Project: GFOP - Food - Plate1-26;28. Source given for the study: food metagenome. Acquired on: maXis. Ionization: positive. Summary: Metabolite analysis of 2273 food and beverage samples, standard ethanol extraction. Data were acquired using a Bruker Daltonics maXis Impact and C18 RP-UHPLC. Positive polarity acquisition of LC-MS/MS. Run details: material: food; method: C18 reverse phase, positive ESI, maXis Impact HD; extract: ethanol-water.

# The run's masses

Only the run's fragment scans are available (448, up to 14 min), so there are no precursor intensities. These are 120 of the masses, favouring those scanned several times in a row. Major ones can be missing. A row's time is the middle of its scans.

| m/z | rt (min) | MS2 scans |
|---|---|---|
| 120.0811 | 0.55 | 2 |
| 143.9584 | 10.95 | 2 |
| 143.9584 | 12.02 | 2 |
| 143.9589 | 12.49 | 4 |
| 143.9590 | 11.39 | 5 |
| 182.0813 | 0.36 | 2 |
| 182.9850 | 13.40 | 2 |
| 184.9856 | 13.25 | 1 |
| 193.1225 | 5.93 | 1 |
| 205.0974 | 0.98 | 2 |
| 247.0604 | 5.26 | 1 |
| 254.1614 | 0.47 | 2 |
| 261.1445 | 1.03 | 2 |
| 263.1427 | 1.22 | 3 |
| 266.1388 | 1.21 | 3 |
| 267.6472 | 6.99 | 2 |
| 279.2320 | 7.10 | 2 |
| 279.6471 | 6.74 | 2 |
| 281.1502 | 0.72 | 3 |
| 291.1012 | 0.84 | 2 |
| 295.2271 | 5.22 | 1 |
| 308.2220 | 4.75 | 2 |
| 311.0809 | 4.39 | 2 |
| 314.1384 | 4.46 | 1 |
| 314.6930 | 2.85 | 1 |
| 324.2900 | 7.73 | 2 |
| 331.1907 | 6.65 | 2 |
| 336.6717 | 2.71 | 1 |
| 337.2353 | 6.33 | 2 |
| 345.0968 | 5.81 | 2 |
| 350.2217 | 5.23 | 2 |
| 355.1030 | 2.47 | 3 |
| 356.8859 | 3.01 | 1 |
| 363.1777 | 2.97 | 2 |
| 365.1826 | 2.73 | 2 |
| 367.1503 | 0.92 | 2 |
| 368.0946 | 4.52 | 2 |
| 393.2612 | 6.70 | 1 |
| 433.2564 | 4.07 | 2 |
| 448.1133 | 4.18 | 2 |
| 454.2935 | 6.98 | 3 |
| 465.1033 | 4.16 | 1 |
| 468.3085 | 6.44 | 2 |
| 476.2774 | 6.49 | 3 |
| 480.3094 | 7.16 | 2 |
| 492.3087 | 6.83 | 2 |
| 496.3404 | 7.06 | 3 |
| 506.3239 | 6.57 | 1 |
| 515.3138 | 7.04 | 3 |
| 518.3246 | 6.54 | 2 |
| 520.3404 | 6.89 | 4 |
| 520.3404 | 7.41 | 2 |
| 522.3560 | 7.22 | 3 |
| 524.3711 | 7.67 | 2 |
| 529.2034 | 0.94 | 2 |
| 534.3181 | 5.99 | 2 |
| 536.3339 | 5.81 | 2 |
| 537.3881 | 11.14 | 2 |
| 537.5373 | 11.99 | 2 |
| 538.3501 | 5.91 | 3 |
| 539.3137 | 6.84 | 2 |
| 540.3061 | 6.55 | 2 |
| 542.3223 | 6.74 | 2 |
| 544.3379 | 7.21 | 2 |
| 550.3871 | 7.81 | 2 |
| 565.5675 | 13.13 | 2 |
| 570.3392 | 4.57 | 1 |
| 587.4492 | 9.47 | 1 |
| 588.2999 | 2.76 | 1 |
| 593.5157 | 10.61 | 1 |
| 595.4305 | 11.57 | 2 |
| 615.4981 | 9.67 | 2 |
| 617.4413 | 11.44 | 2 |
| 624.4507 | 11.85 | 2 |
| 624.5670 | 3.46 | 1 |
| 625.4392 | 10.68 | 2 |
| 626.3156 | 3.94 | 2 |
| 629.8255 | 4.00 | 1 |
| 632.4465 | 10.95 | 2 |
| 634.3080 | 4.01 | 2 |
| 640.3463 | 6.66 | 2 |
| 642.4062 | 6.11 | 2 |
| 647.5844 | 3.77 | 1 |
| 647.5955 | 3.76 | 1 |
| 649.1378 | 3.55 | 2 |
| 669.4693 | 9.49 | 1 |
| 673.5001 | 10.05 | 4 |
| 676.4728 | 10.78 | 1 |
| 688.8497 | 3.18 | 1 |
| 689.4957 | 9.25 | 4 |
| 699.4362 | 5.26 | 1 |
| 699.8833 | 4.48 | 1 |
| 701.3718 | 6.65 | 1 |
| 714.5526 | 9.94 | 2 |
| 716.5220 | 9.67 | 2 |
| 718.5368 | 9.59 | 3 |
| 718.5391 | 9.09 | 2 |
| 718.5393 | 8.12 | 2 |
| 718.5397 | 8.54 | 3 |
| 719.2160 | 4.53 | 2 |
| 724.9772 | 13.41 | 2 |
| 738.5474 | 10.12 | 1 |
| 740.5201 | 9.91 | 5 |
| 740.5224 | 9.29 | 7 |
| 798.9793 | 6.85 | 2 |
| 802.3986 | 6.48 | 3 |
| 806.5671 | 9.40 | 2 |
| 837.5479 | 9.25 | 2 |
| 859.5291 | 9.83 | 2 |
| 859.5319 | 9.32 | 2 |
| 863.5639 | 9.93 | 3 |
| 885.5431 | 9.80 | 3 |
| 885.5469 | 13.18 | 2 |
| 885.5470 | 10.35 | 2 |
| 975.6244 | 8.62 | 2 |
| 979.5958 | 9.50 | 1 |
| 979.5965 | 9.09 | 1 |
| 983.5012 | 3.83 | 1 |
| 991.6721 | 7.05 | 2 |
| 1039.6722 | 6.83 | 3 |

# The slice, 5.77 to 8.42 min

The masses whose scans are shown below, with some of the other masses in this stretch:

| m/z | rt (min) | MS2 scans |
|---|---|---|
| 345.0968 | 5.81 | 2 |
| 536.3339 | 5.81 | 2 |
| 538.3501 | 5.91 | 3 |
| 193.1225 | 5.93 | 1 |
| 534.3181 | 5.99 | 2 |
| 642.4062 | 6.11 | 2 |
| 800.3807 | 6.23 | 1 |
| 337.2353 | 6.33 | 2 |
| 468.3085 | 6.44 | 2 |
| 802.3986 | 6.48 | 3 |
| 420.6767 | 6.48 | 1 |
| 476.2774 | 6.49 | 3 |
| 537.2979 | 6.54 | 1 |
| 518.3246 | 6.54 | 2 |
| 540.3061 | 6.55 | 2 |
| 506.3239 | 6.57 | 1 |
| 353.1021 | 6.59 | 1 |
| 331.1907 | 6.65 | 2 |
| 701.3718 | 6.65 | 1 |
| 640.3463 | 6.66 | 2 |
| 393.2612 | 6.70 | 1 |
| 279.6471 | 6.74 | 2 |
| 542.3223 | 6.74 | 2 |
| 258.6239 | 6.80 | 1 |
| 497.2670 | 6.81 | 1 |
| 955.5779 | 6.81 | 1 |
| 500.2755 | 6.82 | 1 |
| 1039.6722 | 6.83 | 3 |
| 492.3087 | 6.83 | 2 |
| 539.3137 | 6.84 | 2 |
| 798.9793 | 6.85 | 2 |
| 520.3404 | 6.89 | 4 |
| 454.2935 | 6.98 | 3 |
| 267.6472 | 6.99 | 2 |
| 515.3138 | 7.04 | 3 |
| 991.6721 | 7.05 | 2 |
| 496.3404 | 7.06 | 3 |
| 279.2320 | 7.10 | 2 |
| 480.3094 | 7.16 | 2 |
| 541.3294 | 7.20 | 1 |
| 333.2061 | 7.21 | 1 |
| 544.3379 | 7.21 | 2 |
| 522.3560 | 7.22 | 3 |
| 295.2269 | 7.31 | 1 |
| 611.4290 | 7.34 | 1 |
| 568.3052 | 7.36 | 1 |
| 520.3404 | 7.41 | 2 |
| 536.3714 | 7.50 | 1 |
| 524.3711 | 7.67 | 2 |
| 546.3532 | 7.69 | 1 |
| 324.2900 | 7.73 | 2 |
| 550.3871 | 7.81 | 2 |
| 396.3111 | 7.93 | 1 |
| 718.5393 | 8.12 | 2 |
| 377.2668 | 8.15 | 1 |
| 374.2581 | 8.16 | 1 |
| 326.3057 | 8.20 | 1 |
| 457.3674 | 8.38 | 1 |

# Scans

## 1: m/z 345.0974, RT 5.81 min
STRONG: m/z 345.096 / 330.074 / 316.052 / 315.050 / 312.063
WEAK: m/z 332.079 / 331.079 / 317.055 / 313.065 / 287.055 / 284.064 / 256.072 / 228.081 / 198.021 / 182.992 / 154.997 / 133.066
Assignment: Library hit: Nevadensin; C18H16O7; [M+H]+; COc1ccc(-c2cc(=O)c3c(O)c(OC)c(O)c(OC)c3o2)cc1.
Fragment ions:
  m/z 133.066 C9H9O+
  m/z 287.055 C15H11O6+ (loss of C3H6O)
  m/z 312.063 C17H12O6+•
  m/z 315.050 C16H11O7+ (loss of C2H6)
  m/z 330.074 C17H14O7+•
  m/z 345.096 precursor

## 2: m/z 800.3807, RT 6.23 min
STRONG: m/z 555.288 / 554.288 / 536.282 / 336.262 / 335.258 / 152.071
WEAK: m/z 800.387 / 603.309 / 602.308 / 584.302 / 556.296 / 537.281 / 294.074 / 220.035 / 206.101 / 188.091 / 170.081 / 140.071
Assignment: Fragments with one fitting formula: 152.071 C8H10NO2+, 140.071 C7H10NO2+.

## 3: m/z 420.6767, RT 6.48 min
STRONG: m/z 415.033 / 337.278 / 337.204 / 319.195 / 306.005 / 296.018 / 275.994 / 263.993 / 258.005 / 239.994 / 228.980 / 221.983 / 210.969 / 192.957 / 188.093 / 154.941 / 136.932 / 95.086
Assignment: Fragments with one fitting formula: 95.086 C7H11+.

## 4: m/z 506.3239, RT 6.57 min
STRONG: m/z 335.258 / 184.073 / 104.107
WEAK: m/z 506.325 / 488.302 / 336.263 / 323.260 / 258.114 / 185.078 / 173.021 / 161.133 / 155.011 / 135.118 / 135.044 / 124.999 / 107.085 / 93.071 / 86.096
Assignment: [M+H]+ of LPC 17:2, C25H48NO7P (rule-based lipid annotation). The chain is known only by its carbons and double bonds.
Fragment ions:
  m/z 86.096 C5H12N+
  m/z 104.107 C5H14NO+
  m/z 124.999 C2H6O4P+
  m/z 135.044 C8H7O2+
  m/z 184.073 C5H15NO4P+
  m/z 335.258 C21H35O3+
  m/z 506.325 precursor

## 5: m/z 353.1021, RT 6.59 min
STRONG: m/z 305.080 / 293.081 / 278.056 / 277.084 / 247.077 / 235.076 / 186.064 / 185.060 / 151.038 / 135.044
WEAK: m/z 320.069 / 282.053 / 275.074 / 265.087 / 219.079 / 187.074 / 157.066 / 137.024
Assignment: The ion is C20H17O6+.
Fragment ions:
  m/z 135.044 C8H7O2+
  m/z 137.024 C7H5O3+
  m/z 185.060 C12H9O2+ (loss of C8H8O4)
  m/z 235.076 C16H11O2+ (loss of C4H6O4)
  m/z 247.077 C17H11O2+ (loss of C3H6O4)
  m/z 265.087 C17H13O3+ (loss of C3H4O3)
  m/z 282.053 C16H10O5+•
  m/z 293.081 C18H13O4+ (loss of C2H4O2)
  m/z 320.069 C19H12O5+•

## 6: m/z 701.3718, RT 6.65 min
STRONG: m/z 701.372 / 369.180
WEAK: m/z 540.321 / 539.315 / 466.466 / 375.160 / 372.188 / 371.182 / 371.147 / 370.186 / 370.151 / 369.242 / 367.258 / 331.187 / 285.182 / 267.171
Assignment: Tentative composition C33H58NaO14+. This scan alone may not settle the call.

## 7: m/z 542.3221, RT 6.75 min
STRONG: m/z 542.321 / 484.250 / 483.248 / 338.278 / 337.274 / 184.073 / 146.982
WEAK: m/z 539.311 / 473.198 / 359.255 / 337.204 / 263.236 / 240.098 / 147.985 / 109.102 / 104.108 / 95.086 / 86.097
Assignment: Likely formula C26H50NO7P ([M+Na]+, ion C26H50NNaO7P+).
Fragment ions:
  m/z 86.097 C5H12N+
  m/z 104.108 C5H14NO+
  m/z 146.982 C2H5NaO4P+
  m/z 337.274 C21H37O3+
  m/z 359.255 C21H36NaO3+ (loss of C5H14NO4P)
  m/z 483.248 C23H41NaO7P+ (loss of C3H9N)

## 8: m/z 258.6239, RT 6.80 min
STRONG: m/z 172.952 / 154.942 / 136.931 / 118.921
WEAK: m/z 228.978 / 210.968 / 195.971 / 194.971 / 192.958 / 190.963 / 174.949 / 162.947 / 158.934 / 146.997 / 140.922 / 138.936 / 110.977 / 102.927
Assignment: Reads as inorganic or metal-containing ion.

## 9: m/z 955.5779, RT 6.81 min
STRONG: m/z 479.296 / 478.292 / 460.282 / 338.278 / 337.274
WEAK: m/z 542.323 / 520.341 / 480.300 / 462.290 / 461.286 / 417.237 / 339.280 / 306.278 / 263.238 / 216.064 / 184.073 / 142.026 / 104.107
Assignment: Tentative composition C46H89N2O14P2+.
Fragment ions:
  m/z 216.064 C5H15NO6P+
  m/z 337.274 C21H37O3+
  m/z 417.237 C16H38N2O8P+
  m/z 460.282 C23H43NO6P+

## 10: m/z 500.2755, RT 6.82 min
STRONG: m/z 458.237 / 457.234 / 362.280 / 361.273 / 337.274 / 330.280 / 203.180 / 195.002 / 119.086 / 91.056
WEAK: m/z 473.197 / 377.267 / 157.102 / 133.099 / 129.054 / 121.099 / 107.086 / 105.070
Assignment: Likely formula C23H44NO7P ([M+Na]+, ion C23H44NNaO7P+). Class: Glycerophospholipids. This scan alone may not settle the call.
Fragment ions:
  m/z 105.070 C8H9+
  m/z 107.086 C8H11+
  m/z 119.086 C9H11+
  m/z 129.054 C6H9O3+
  m/z 157.102 C12H13+
  m/z 203.180 C15H23+
  m/z 330.280 C22H36NO+
  m/z 337.274 C21H37O3+ (loss of C2H7NNaO4P)
  m/z 361.273 C21H38NaO3+ (loss of C2H6NO4P)
  m/z 377.267 C21H38NaO4+ (loss of C2H6NO3P)
  m/z 457.234 C21H39NaO7P+ (loss of C2H5N)

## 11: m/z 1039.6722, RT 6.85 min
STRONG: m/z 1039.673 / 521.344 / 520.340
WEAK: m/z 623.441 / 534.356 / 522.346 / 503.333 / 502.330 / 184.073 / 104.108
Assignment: Tentative composition C52H101N2O14P2+. Much of the strong signal is not assigned to this ion.

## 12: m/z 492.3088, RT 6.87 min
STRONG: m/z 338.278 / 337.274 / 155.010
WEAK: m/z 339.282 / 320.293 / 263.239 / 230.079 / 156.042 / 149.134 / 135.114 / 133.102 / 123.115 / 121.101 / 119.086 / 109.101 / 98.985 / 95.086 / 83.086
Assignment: The ion is C24H47NO7P+. Class: Glycerophospholipids.
Fragment ions:
  m/z 95.086 C7H11+
  m/z 98.985 H4O4P+
  m/z 109.101 C8H13+
  m/z 133.102 C10H13+
  m/z 155.010 C3H8O5P+
  m/z 156.042 C3H11NO4P+
  m/z 230.079 C6H17NO6P+
  m/z 337.274 C21H37O3+ (loss of C3H10NO4P)

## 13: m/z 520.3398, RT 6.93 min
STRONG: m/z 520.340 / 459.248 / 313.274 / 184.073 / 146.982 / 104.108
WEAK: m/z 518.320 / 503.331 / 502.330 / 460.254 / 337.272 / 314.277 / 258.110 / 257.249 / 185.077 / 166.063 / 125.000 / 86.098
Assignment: Tentatively the lipid LPC 18:2 (C26H50NO7P, [M+H]+).
Fragment ions:
  m/z 104.108 C5H14NO+
  m/z 125.000 C2H6O4P+
  m/z 184.073 C5H15NO4P+
  m/z 313.274 C19H37O3+
  m/z 520.340 precursor

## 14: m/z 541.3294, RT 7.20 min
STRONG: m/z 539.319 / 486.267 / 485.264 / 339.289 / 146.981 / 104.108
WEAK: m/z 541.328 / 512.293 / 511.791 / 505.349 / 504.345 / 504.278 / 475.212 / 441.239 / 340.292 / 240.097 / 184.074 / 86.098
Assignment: Tentative composition C29H50O7P+. This ion alone may not settle the call.

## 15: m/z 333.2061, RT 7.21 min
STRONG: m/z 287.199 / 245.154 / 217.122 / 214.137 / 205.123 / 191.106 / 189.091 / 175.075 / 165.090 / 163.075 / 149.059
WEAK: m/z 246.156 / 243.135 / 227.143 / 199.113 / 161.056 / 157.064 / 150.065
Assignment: [M+H]+ of C20H28O4; best candidate, uncertain: Carnosic acid, CC(C)c1cc2c(c(O)c1O)C1(C(=O)O)CCCC(C)(C)C1CC2. Class: Prenol lipids.
Chance of each structure for C20H28O4 [M+H]+:
  Carnosic acid, CC(C)c1cc2c(c(O)c1O)C1(C(=O)O)CCCC(C)(C)C1CC2, p=52%
  CC(C)c1cc(O)c2c(c1O)CCC1C(C)(C)CCCC21C(=O)O, p=9%
  CC(C)c1cc2c(c(O)c1O)C1(OC=O)CCCC(C)(C)C1CC2, p=9%
  something else, p=30%
Fragment ions:
  m/z 163.075 C10H11O2+ (loss of C10H18O2)
  m/z 165.090 C10H13O2+ (loss of C10H16O2)
  m/z 175.075 C11H11O2+ (loss of C9H18O2)
  m/z 189.091 C12H13O2+ (loss of C8H16O2)
  m/z 191.106 C12H15O2+ (loss of C8H14O2)
  m/z 199.113 C14H15O+ (loss of C6H14O3)
  m/z 205.123 C13H17O2+ (loss of C7H12O2)
  m/z 214.137 C15H18O+•
  m/z 217.122 C14H17O2+ (loss of C6H12O2)
  m/z 227.143 C16H19O+ (loss of C4H10O3)
  m/z 245.154 C16H21O2+ (loss of C4H8O2)

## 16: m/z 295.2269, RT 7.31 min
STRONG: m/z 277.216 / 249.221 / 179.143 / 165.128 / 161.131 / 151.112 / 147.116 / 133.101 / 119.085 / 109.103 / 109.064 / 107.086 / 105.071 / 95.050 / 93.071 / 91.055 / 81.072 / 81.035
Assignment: Probably FA 18:3;O, C18H30O3, as [M+H]+.
Fragment ions:
  m/z 91.055 C7H7+
  m/z 93.071 C7H9+
  m/z 95.050 C6H7O+
  m/z 105.071 C8H9+ (loss of C10H22O3)
  m/z 107.086 C8H11+ (loss of C10H20O3)
  m/z 109.064 C7H9O+ (loss of C11H22O2)
  m/z 119.085 C9H11+ (loss of C9H20O3)
  m/z 133.101 C10H13+ (loss of C8H18O3)
  m/z 151.112 C10H15O+ (loss of C8H16O2)
  m/z 165.128 C11H17O+ (loss of C7H14O2)
  m/z 179.143 C12H19O+ (loss of C6H12O2)
  m/z 249.221 C17H29O+ (loss of CH2O2)

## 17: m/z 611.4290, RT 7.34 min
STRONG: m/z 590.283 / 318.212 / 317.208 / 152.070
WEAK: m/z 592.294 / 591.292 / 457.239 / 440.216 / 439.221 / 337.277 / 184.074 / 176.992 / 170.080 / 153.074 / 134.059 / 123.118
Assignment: Appears at about the same time as scan 16, and the two masses fit one molecule, C18H30O3, as [M+H]+ there and [2M+Na]+ here. So this ion is probably C36H60NaO6+.

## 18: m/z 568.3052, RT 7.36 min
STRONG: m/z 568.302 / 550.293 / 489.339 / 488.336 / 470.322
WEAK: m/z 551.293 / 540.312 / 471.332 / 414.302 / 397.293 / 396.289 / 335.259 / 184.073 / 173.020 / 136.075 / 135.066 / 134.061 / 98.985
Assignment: Precursor loses CO to 540.312. Fragments with one fitting formula: 135.066 C5H11O4+. Tentative formulas, best first: C24H52NNaO8PS+, score 0.29.

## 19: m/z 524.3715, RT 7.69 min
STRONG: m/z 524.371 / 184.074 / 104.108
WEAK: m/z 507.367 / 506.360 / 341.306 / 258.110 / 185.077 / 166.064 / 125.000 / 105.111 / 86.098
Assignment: Level 3: LPC 18:0 | C26H54NO7P | [M+H]+.
Fragment ions:
  m/z 104.108 C5H14NO+
  m/z 125.000 C2H6O4P+
  m/z 184.074 C5H15NO4P+
  m/z 341.306 C21H41O3+ (loss of C5H14NO4P)
  m/z 506.360 C26H53NO6P+ (loss of H2O)
  m/z 524.371 precursor

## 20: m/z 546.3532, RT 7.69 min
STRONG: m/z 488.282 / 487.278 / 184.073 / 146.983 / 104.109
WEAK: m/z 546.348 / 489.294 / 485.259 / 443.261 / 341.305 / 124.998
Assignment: Elutes with scan 19, and the two masses fit one molecule, C26H54NO7P, as [M+H]+ there and [M+Na]+ here. The ion is then C26H54NNaO7P+.

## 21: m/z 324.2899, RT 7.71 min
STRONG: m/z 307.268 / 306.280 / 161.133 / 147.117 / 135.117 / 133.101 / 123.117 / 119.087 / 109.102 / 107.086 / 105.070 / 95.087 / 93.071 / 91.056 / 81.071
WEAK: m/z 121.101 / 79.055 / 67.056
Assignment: Likely formula C20H37NO2 ([M+H]+, ion C20H38NO2+).
Fragment ions:
  m/z 105.070 C8H9+
  m/z 107.086 C8H11+
  m/z 109.102 C8H13+
  m/z 121.101 C9H13+
  m/z 123.117 C9H15+
  m/z 133.101 C10H13+
  m/z 135.117 C10H15+ (loss of C10H23NO2)
  m/z 147.117 C11H15+
  m/z 161.133 C12H17+
  m/z 306.280 C20H36NO+ (loss of H2O)

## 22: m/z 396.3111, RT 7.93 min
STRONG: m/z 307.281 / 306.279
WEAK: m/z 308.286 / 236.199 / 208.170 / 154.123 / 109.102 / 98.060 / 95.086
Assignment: The ion is C23H42NO4+.
Fragment ions:
  m/z 306.279 C20H36NO+ (loss of C3H6O3)

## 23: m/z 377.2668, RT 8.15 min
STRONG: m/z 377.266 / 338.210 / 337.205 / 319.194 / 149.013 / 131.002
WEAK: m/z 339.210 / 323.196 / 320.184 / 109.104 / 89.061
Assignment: Tentative composition C21H38NaO4+. This scan alone may not settle the call. Much of the strong signal is not assigned to this ion.

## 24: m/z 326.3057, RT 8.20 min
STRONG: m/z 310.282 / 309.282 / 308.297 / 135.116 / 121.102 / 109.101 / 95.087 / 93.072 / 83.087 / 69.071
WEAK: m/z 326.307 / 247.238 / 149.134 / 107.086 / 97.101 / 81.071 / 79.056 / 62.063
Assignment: Tentative composition C20H40NO2+. This scan alone may not settle the call.

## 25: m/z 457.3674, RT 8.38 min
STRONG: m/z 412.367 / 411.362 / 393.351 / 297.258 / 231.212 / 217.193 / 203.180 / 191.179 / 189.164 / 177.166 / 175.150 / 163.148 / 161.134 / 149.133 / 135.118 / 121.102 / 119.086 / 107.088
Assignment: Likely formula C30H48O3 ([M+H]+, ion C30H49O3+).
Fragment ions:
  m/z 119.086 C9H11+
  m/z 121.102 C9H13+
  m/z 149.133 C11H17+
  m/z 163.148 C12H19+
  m/z 189.164 C14H21+
  m/z 191.179 C14H23+
  m/z 203.180 C15H23+
  m/z 231.212 C17H27+
  m/z 297.258 C22H33+ (loss of C8H16O3)
  m/z 393.351 C29H45+ (loss of CH2O2 + H2O)
  m/z 411.362 C29H47O+ (loss of CH2O2)

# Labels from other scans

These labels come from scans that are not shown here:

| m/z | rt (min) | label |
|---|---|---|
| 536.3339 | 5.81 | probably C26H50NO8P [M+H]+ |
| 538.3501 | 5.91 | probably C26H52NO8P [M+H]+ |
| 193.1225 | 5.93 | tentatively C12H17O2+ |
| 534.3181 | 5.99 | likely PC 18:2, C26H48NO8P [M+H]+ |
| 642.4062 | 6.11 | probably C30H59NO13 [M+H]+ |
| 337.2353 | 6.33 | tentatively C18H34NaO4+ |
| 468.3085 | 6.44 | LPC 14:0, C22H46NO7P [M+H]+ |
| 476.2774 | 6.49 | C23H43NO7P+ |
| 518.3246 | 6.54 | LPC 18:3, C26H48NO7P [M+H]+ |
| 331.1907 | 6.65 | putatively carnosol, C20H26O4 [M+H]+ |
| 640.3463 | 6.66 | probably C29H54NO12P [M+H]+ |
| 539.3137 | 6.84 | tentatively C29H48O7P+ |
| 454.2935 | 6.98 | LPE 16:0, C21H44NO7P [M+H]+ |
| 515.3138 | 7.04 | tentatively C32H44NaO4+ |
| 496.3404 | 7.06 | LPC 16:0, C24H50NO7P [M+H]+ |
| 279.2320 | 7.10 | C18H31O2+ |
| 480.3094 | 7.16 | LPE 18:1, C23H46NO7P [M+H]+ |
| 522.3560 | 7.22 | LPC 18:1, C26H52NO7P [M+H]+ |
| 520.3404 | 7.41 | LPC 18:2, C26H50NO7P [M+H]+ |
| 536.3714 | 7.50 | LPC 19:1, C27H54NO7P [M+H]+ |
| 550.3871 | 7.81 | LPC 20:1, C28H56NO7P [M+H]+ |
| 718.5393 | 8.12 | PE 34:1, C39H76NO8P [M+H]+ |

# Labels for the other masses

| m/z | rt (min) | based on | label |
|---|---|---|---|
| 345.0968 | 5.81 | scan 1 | putatively Nevadensin, C18H16O7 [M+H]+ |
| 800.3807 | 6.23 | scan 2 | unlabelled |
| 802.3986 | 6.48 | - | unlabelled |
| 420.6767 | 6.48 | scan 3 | unlabelled |
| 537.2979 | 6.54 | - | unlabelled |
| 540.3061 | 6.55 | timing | probably [M+Na]+ of the molecule that gives 518.3246 (LPC 18:3) |
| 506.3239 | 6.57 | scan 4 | LPC 17:2, C25H48NO7P [M+H]+ |
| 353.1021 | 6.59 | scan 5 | C20H17O6+ |
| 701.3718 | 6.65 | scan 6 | tentatively C33H58NaO14+ |
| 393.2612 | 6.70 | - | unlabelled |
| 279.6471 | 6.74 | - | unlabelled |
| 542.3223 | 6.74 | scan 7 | probably C26H50NO7P [M+Na]+ |
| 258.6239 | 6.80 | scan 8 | probably an inorganic or metal-containing ion |
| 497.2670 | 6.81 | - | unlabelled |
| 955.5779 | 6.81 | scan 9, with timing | probably [2M+H]+ of the molecule that gives 500.2755 (C23H44NO7P) |
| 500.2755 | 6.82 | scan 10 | probably C23H44NO7P [M+Na]+ |
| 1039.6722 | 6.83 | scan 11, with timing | probably [2M+H]+ of the molecule that gives 520.3404 (tentatively LPC 18:2) |
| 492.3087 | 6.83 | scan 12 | C24H47NO7P+ |
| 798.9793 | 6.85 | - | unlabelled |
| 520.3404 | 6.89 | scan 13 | tentatively LPC 18:2, C26H50NO7P [M+H]+ |
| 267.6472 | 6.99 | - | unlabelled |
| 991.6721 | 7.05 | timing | probably [2M+H]+ of the molecule that gives 496.3404 (LPC 16:0) |
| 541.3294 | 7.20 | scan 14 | tentatively C29H50O7P+ |
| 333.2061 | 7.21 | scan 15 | tentatively Carnosic acid, C20H28O4 [M+H]+ |
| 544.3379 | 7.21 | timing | probably [M+Na]+ of the molecule that gives 522.3560 (LPC 18:1) |
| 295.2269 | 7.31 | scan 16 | likely FA 18:3;O, C18H30O3 [M+H]+ |
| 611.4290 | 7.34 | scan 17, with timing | probably [2M+Na]+ of the molecule that gives 295.2269 (likely FA 18:3;O) |
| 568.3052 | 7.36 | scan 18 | unlabelled |
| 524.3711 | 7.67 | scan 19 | LPC 18:0, C26H54NO7P [M+H]+ |
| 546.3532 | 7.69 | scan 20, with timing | probably [M+Na]+ of the molecule that gives 524.3711 (LPC 18:0) |
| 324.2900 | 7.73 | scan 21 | probably C20H37NO2 [M+H]+ |
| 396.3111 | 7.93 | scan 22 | C23H42NO4+ |
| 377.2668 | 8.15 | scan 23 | tentatively C21H38NaO4+ (the spectrum may be mixed) |
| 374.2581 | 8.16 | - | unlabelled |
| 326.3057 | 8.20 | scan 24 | tentatively C20H40NO2+ |
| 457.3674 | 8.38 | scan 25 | probably C30H48O3 [M+H]+ |

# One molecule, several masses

- At 6.54 min, 2 masses probably come from one molecule, LPC 18:3 (C26H48NO7P): 518.3246 [M+H]+ and 540.3061 [M+Na]+.
- At 6.82 min, 2 masses probably come from one molecule, C23H44NO7P: 500.2755 [M+Na]+ and 955.5779 [2M+H]+.
- At 6.89 min, 2 masses probably come from one molecule, tentatively LPC 18:2 (C26H50NO7P): 520.3404 [M+H]+ and 1039.6722 [2M+H]+.
- At 7.06 min, 2 masses probably come from one molecule, LPC 16:0 (C24H50NO7P): 496.3404 [M+H]+ and 991.6721 [2M+H]+.
- At 7.22 min, 2 masses probably come from one molecule, LPC 18:1 (C26H52NO7P): 522.3560 [M+H]+ and 544.3379 [M+Na]+.
- At 7.31 min, 2 masses probably come from one molecule, likely FA 18:3;O (C18H30O3): 295.2269 [M+H]+ and 611.4290 [2M+Na]+.
- At 7.67 min, 2 masses probably come from one molecule, LPC 18:0 (C26H54NO7P): 524.3711 [M+H]+ and 546.3532 [M+Na]+.